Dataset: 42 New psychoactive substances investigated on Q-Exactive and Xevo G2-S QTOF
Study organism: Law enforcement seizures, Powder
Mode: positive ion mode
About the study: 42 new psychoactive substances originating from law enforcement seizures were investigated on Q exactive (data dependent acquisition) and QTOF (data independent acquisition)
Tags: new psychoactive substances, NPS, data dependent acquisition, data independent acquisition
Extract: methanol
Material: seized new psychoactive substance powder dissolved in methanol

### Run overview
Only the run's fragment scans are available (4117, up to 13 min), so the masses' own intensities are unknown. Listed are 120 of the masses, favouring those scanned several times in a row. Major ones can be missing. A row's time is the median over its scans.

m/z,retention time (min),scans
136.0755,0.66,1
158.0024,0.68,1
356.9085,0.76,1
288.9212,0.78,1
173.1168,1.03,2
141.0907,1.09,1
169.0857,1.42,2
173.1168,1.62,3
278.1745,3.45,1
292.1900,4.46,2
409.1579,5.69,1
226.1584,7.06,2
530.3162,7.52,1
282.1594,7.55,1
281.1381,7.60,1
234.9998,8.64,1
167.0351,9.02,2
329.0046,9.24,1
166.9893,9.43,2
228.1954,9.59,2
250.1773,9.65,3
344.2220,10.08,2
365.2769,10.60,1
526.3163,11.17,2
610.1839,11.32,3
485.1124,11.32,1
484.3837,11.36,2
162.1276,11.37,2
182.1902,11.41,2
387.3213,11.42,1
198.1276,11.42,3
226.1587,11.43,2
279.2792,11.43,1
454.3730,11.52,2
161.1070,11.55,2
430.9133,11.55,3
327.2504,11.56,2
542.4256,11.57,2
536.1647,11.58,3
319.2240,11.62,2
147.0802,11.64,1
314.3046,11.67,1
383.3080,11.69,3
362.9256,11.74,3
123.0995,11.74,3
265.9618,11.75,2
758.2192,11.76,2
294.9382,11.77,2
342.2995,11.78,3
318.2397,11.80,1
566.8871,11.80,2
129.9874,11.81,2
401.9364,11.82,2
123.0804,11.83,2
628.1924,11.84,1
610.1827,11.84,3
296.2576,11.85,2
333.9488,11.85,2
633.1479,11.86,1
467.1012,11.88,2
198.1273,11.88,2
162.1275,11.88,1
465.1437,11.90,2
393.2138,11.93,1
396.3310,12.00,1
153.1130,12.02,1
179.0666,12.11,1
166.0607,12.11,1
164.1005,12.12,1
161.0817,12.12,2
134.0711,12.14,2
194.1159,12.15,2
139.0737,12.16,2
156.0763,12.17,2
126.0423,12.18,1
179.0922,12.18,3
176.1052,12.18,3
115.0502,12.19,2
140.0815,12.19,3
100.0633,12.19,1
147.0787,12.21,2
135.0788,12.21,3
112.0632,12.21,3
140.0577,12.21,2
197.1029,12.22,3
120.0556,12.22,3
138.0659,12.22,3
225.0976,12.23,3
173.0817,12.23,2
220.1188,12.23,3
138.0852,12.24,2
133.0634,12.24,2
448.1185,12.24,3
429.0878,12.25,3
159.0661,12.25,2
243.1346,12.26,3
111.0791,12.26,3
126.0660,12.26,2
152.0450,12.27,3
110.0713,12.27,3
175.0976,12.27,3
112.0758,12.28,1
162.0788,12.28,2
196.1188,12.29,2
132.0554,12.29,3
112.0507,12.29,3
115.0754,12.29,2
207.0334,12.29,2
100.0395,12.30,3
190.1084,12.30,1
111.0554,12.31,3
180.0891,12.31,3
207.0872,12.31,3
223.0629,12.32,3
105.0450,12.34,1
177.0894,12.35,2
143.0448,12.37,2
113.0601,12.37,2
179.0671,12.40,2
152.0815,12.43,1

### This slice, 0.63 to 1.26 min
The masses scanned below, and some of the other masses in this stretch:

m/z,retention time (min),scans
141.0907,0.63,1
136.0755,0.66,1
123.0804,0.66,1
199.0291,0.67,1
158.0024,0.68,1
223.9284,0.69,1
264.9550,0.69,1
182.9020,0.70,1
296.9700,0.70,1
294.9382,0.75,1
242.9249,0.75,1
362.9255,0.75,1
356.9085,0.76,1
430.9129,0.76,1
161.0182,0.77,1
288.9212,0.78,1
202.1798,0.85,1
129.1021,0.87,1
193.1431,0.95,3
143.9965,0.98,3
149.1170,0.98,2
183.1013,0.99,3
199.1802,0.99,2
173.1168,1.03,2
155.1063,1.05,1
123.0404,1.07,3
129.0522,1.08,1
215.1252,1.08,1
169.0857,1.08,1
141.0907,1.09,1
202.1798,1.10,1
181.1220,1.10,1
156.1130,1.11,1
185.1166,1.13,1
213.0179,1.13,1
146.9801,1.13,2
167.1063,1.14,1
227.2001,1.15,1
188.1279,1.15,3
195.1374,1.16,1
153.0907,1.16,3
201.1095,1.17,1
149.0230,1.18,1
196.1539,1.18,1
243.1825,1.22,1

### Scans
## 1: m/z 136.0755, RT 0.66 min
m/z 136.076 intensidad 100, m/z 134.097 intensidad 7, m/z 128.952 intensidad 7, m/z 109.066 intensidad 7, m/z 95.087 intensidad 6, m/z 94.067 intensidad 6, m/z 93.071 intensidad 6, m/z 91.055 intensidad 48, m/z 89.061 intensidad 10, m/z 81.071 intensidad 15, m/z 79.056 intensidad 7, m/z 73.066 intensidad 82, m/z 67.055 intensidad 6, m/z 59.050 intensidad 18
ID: Ion formula probably C8H10NO+. This spectrum alone may not be enough to confirm it.

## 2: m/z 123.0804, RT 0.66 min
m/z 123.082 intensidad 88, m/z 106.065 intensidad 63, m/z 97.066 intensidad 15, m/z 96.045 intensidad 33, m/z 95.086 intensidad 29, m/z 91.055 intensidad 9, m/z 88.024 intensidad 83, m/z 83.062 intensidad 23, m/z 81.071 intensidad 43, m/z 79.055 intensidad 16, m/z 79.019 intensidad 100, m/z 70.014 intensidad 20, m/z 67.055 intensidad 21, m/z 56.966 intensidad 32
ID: C8H11O+; most likely C8H10O as [M+H]+. No structure assigned.

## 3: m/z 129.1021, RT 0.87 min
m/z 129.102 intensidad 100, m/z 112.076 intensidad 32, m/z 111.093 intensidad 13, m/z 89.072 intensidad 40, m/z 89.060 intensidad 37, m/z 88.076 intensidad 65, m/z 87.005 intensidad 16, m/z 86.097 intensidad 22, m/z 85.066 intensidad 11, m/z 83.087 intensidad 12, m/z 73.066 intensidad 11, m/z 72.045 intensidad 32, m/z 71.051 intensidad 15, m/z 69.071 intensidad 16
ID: The ion is C6H13N2O+. A better scan would help confirm this. Estimated probability 0.98.
Peak assignments: 69.071: C5H9+ (loss of CH4N2O); 72.045: C3H6NO+ (loss of C3H7N); 86.097: C5H12N+ (loss of HNCO); 88.076: C4H10NO+ (loss of C2H3N); 89.072: C3H9N2O+ (loss of C3H4); 112.076: C6H10NO+ (loss of NH3); 129.102: C6H13N2O+ (precursor)

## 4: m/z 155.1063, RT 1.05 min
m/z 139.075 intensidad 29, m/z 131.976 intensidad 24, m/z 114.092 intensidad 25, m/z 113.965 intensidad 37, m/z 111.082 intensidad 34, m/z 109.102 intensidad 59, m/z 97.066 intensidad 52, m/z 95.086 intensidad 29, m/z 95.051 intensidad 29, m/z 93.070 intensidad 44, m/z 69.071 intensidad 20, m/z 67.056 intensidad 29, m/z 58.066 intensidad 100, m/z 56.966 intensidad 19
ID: The ion is C9H15O2+. A better scan would help confirm this. Some main peaks are unassigned, so the spectrum may be mixed.

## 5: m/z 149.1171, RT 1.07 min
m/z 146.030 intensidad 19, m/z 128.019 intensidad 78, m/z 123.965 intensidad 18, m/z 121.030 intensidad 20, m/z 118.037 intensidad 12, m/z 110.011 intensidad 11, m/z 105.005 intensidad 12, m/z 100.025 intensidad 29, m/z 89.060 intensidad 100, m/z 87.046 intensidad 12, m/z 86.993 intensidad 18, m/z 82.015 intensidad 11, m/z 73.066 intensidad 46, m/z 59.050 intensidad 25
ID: C7H17O3+; most likely C7H16O3 as [M+H]+. No structure assigned.

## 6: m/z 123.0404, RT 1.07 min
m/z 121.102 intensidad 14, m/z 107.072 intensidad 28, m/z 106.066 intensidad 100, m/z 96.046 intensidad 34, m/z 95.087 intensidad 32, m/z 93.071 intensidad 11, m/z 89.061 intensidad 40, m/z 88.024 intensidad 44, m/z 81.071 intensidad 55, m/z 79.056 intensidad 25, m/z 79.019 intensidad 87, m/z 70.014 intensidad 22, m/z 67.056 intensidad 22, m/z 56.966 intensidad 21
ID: No confident match or formula.

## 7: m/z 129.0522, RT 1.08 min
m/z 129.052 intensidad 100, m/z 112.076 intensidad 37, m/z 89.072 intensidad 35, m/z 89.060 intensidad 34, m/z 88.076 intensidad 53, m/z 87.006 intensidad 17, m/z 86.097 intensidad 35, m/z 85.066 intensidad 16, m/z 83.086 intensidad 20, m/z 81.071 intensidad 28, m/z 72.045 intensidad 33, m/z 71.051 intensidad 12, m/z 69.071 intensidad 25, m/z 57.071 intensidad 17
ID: Mass differences fit C3H6 to 87.006. Small ions: 89.060 C4H9O2+, 72.045 C3H6NO+. Often a marker: 89.060 (polyethylene glycol unit); isomers are possible.

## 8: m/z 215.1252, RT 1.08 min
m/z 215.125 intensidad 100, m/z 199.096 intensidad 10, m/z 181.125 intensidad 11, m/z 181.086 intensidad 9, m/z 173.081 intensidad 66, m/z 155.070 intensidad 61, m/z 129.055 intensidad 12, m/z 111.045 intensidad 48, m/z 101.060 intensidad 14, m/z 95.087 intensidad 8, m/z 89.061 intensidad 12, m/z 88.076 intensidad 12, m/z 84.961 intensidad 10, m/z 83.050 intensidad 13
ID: Unassigned.

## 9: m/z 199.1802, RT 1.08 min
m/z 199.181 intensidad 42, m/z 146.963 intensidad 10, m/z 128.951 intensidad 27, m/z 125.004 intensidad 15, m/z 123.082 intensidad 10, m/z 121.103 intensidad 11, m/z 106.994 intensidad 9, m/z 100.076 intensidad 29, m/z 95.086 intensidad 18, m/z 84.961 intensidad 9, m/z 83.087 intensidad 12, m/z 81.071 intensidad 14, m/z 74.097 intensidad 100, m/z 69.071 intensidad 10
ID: C11H23N2O+; most likely C11H22N2O as [M+H]+. No structure assigned. Estimated probability 0.86. Likely class: Organic carbonic acids and derivatives. A better scan would help confirm this.
Chance of each structure for C11H22N2O [M+H]+: 3-cyclohexyl-1,1-diethylurea, CCN(CC)C(=O)NC1CCCCC1, p=0.29; other, p=0.71
Peak assignments: 74.097: C4H12N+; 81.071: C6H9+; 95.086: C7H11+; 100.076: C5H10NO+ (loss of C6H13N); 199.181: C11H23N2O+ (precursor)

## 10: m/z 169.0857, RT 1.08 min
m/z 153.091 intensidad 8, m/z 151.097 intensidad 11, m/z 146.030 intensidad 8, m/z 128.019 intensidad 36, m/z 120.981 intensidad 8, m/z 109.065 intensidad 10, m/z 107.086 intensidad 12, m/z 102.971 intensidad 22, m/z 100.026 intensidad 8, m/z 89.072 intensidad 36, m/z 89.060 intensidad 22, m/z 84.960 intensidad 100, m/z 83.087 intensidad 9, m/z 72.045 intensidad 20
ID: C9H13O3+; most likely C9H12O3 as [M+H]+. No structure assigned. Some main peaks are unassigned, so the spectrum may be mixed.

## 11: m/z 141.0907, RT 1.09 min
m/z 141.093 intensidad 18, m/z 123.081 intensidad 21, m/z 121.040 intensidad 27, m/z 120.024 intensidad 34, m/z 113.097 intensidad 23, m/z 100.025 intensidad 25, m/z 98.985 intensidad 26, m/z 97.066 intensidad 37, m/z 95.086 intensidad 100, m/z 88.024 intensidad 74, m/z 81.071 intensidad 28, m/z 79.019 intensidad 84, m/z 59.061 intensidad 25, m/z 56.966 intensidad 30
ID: The ion is C8H13O2+. Some main peaks are unassigned, so the spectrum may be mixed.

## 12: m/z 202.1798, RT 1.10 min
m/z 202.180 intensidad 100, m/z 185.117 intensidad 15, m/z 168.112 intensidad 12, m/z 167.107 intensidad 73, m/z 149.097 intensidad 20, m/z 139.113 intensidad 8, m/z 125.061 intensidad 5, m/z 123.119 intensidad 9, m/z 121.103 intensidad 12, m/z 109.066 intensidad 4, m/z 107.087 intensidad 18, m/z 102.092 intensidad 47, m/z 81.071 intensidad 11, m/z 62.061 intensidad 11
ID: The ion is C11H24NO2+. A better scan would help confirm this.

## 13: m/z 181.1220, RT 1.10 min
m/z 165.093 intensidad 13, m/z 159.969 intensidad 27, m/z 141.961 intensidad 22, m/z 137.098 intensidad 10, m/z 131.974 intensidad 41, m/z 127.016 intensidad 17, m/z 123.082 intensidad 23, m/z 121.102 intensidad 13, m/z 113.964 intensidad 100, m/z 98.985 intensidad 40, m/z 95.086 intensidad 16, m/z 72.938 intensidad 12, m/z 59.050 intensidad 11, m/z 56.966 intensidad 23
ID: C11H17O2+; most likely C11H16O2 as [M+H]+. No structure assigned. Some main peaks are unassigned, so the spectrum may be mixed.

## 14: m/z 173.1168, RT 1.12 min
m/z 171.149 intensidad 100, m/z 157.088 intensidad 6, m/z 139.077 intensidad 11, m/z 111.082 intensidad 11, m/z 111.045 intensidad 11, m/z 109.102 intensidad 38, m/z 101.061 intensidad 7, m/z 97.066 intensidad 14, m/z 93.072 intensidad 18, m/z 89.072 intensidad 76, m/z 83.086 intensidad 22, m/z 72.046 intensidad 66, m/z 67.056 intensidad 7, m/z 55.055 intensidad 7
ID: Ion formula probably C9H17O3+. This ion alone may not settle the call.

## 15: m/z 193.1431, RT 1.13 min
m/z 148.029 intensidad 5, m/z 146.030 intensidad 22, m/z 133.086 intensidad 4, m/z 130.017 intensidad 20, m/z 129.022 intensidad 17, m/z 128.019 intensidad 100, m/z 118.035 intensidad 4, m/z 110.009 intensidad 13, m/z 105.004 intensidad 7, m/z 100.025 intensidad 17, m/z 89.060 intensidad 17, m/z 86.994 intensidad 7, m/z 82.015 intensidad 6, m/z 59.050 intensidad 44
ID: Ion formula probably C9H21O4+. This spectrum alone may not be enough to confirm it. Some main peaks are unassigned, so the spectrum may be mixed.

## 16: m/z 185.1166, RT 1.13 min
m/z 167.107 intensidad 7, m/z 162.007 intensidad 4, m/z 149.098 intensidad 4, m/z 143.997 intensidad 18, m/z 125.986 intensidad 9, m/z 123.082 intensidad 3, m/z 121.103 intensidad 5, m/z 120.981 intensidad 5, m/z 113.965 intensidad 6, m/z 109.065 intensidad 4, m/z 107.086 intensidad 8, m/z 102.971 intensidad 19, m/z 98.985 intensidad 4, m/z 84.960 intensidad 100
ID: Ion formula probably C10H17O3+. This spectrum alone may not be enough to confirm it. Some main peaks are unassigned, so the spectrum may be mixed.

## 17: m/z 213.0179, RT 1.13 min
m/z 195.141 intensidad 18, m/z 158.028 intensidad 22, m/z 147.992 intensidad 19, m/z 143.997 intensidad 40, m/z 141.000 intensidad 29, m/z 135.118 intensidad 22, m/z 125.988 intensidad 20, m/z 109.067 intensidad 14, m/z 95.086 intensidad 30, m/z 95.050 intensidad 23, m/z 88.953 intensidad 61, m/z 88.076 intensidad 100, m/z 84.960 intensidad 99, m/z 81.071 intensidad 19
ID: No annotation.

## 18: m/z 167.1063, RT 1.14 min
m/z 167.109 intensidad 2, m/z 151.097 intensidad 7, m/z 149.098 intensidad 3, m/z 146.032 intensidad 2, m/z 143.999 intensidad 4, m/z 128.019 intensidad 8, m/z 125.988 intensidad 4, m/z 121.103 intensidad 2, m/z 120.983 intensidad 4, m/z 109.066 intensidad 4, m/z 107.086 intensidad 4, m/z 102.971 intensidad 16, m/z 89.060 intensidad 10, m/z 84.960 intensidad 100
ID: Ion formula probably C10H15O2+. Some main peaks are unassigned, so the spectrum may be mixed.

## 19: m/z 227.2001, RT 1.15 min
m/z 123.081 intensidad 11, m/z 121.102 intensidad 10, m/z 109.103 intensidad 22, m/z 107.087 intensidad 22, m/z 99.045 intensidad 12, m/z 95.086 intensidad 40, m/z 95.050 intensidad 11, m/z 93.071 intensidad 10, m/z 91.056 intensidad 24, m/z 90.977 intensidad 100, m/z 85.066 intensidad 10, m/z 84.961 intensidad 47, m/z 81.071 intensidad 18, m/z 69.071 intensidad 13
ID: C14H27O2+; most likely C14H26O2 as [M+H]+. No structure assigned. Some main peaks are unassigned, so the spectrum may be mixed.

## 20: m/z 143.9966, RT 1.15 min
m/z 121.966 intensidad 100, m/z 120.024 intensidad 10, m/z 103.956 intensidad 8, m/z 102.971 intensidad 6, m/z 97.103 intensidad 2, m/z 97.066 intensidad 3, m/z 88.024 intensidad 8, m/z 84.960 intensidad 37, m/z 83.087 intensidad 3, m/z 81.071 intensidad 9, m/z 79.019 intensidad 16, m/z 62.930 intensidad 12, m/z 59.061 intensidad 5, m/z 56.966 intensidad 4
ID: Small ions: 79.019 C5H3O+.

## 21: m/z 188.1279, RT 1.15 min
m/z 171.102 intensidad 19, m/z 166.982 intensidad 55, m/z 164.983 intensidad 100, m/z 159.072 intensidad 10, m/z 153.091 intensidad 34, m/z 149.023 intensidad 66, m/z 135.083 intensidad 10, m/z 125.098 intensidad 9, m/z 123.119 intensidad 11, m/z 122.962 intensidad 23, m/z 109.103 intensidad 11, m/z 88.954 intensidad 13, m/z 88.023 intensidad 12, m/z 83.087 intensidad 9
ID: C9H18NO3+; most likely C9H14O3 as [M+NH4]+. No structure assigned. Some main peaks are unassigned, so the spectrum may be mixed.

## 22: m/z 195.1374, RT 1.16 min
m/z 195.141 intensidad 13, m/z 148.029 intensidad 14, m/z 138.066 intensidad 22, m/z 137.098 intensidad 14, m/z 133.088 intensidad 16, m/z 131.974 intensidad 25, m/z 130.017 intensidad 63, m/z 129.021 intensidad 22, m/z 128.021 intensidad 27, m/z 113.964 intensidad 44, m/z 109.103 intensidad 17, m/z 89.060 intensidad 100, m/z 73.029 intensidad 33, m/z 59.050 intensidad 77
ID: C12H19O2+; most likely C12H18O2 as [M+H]+. No structure assigned.

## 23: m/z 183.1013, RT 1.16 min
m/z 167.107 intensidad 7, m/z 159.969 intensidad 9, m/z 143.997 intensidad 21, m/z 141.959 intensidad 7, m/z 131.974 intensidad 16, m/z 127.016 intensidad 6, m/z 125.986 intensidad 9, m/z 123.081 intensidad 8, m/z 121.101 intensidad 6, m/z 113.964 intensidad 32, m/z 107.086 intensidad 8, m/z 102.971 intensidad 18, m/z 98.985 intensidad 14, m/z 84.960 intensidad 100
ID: Ion formula probably C10H15O3+. This spectrum alone may not be enough to confirm it. Some main peaks are unassigned, so the spectrum may be mixed.

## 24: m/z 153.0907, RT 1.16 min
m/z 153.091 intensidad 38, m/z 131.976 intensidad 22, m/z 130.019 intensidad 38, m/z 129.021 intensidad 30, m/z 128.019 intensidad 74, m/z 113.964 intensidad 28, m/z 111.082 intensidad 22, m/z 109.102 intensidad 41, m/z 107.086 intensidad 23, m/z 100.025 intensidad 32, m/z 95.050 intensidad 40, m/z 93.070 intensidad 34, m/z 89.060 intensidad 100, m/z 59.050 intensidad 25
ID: C9H13O2+; most likely C9H12O2 as [M+H]+. No structure assigned. Some main peaks are unassigned, so the spectrum may be mixed.

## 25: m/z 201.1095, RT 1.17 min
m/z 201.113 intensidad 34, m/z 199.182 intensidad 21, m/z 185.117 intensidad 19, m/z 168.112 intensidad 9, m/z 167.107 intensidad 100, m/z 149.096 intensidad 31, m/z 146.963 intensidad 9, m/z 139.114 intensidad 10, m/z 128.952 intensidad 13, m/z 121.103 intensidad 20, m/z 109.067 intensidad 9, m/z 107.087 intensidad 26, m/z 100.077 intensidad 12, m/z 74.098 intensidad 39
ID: Ion formula probably C8H18NaO4+. This ion alone may not settle the call. Some main peaks are unassigned, so the spectrum may be mixed.

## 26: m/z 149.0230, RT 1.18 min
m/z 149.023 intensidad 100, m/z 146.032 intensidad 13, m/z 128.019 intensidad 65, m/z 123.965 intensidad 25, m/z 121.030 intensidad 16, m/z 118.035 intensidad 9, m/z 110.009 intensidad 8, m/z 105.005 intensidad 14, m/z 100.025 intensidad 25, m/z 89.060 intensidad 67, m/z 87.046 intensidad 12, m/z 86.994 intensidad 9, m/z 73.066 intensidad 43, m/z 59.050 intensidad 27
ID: Ion formula probably C8H5O3+. May be an in-source fragment. Some main peaks are unassigned, so the spectrum may be mixed.

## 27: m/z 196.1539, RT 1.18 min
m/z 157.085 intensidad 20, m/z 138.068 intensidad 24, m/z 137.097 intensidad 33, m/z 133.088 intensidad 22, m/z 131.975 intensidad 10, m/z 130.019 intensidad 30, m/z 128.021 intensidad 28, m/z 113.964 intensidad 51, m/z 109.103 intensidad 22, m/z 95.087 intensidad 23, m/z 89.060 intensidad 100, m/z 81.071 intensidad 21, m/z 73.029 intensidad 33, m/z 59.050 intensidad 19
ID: C8H22NO4+; most likely C8H18O4 as [M+NH4]+. No structure assigned. Some main peaks are unassigned, so the spectrum may be mixed.

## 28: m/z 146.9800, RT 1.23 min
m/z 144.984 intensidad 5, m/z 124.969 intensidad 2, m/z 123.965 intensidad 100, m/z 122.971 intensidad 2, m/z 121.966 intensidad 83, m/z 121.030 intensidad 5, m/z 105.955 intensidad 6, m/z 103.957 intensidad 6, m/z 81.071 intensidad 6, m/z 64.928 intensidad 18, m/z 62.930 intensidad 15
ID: Likely inorganic or metal-containing ion. Estimated probability 0.80.

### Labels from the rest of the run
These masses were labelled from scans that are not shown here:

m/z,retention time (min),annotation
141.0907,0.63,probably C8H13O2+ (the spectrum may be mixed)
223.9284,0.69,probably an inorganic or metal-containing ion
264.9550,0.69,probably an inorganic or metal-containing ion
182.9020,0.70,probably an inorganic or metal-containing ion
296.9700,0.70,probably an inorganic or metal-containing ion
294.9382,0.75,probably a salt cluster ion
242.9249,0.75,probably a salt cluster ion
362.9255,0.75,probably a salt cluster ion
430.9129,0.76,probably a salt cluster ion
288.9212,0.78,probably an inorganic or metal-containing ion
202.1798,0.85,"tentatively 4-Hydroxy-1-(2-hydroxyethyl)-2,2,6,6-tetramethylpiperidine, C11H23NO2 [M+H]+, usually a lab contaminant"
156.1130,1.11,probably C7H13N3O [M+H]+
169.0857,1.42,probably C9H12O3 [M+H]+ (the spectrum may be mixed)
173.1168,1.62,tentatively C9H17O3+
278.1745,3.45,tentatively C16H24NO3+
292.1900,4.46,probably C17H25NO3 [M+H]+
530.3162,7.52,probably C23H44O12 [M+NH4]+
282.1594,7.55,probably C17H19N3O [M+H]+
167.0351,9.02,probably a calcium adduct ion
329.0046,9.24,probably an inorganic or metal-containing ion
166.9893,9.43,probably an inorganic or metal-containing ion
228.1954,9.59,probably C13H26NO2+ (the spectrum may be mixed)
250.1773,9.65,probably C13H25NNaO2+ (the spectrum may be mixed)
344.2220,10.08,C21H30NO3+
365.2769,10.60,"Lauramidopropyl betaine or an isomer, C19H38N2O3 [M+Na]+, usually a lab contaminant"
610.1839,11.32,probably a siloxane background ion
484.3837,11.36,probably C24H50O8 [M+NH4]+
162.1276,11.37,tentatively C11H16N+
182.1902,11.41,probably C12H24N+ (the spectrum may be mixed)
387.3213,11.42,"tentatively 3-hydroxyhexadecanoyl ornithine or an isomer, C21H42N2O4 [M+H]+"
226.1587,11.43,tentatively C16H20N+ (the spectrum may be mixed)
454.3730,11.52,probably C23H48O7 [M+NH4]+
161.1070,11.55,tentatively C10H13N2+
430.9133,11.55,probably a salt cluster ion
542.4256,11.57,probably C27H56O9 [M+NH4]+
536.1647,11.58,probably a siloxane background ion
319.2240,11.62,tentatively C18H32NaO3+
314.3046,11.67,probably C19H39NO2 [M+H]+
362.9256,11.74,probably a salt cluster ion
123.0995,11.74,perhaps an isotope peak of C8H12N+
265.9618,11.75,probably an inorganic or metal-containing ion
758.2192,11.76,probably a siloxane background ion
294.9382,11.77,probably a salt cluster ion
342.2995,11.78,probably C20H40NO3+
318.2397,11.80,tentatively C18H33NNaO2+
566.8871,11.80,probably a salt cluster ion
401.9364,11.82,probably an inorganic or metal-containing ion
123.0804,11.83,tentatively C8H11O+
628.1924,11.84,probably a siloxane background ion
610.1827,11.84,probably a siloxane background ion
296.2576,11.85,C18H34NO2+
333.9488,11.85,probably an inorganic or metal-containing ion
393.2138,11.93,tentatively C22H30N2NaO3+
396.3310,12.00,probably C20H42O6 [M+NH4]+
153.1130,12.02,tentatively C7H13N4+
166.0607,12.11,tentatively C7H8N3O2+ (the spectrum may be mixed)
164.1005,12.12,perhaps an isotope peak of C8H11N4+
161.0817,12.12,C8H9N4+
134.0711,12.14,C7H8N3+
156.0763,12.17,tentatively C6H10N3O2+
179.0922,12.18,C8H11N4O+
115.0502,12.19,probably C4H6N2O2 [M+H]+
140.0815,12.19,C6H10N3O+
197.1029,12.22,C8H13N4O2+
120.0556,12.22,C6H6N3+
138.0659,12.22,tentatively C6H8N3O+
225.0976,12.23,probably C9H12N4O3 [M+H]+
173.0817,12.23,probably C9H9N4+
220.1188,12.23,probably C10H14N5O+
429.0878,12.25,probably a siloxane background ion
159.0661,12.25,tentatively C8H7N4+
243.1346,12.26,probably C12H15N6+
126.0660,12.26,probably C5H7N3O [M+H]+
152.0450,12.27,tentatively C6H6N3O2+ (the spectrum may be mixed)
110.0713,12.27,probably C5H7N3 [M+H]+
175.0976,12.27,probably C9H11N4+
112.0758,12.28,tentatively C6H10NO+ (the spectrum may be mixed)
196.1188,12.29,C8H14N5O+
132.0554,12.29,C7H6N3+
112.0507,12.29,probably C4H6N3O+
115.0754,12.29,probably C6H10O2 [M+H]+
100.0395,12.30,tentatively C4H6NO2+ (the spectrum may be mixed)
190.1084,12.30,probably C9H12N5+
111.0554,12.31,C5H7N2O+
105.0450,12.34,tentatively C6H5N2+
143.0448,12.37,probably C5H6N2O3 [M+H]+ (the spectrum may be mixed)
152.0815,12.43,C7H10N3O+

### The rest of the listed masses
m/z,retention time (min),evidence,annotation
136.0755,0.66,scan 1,tentatively C8H10NO+
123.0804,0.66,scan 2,probably C8H10O [M+H]+
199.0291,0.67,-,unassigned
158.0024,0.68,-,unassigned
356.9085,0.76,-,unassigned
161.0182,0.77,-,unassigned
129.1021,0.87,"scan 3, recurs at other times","probably C6H13N2O+ (perhaps background, or a peak's tail)"
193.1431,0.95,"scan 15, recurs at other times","tentatively C9H21O4+ (the spectrum may be mixed) (perhaps background, or a peak's tail)"
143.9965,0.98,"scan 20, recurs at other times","unassigned (perhaps background, or a peak's tail)"
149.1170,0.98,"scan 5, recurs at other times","probably C7H16O3 [M+H]+ (perhaps background, or a peak's tail)"
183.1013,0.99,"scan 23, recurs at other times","tentatively C10H15O3+ (the spectrum may be mixed) (perhaps background, or a peak's tail)"
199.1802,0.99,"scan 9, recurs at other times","probably C11H22N2O [M+H]+ (perhaps background, or a peak's tail)"
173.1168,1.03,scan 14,tentatively C9H17O3+
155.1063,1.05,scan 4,probably C9H15O2+ (the spectrum may be mixed)
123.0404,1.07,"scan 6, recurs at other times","unassigned (perhaps background, or a peak's tail)"
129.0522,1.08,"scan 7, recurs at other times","unassigned (perhaps background, or a peak's tail)"
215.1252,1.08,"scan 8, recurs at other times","unassigned (perhaps background, or a peak's tail)"
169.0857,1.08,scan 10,probably C9H12O3 [M+H]+ (the spectrum may be mixed)
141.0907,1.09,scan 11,probably C8H13O2+ (the spectrum may be mixed)
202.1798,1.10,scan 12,probably C11H24NO2+
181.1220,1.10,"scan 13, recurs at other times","probably C11H16O2 [M+H]+ (the spectrum may be mixed) (perhaps background, or a peak's tail)"
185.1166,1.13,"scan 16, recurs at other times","tentatively C10H17O3+ (the spectrum may be mixed) (perhaps background, or a peak's tail)"
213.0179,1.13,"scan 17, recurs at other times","unassigned (perhaps background, or a peak's tail)"
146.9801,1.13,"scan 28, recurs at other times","probably an inorganic or metal-containing ion (perhaps background, or a peak's tail)"
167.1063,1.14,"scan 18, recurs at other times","tentatively C10H15O2+ (the spectrum may be mixed) (perhaps background, or a peak's tail)"
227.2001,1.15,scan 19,probably C14H26O2 [M+H]+ (the spectrum may be mixed)
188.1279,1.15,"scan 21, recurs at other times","probably C9H14O3 [M+NH4]+ (the spectrum may be mixed) (perhaps background, or a peak's tail)"
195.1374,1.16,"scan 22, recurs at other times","probably C12H18O2 [M+H]+ (perhaps background, or a peak's tail)"
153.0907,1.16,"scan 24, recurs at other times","probably C9H12O2 [M+H]+ (the spectrum may be mixed) (perhaps background, or a peak's tail)"
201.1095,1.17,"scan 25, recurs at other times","tentatively C8H18NaO4+ (the spectrum may be mixed) (perhaps background, or a peak's tail)"
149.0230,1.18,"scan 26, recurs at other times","tentatively C8H5O3+ (the spectrum may be mixed) (perhaps background, or a peak's tail)"
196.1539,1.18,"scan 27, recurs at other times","probably C8H18O4 [M+NH4]+ (the spectrum may be mixed) (perhaps background, or a peak's tail)"
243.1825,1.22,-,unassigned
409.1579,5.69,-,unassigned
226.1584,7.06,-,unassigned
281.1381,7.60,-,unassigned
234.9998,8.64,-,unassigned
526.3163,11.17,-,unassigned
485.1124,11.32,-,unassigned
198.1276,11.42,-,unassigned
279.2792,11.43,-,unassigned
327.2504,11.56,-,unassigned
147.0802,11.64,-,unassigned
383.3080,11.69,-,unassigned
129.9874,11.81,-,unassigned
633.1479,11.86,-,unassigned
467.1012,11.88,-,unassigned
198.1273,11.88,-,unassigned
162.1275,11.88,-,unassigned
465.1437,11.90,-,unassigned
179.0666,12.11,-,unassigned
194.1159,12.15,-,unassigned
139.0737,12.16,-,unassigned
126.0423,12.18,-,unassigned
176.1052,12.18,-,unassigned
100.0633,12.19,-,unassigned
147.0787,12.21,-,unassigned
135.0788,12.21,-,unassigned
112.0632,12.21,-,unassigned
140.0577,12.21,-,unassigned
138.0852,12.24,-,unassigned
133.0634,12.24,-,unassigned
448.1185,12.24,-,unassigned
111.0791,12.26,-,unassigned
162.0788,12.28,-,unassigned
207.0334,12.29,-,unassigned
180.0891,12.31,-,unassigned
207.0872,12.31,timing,probably [M+H-H2O]+ of the molecule that gives 225.0976 (C9H12N4O3)
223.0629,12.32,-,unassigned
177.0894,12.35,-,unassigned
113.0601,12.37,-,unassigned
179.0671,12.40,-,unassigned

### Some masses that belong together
- At 12.23 min, 2 masses probably come from one molecule, C9H12N4O3: 225.0976 [M+H]+ and 207.0872 [M+H-H2O]+.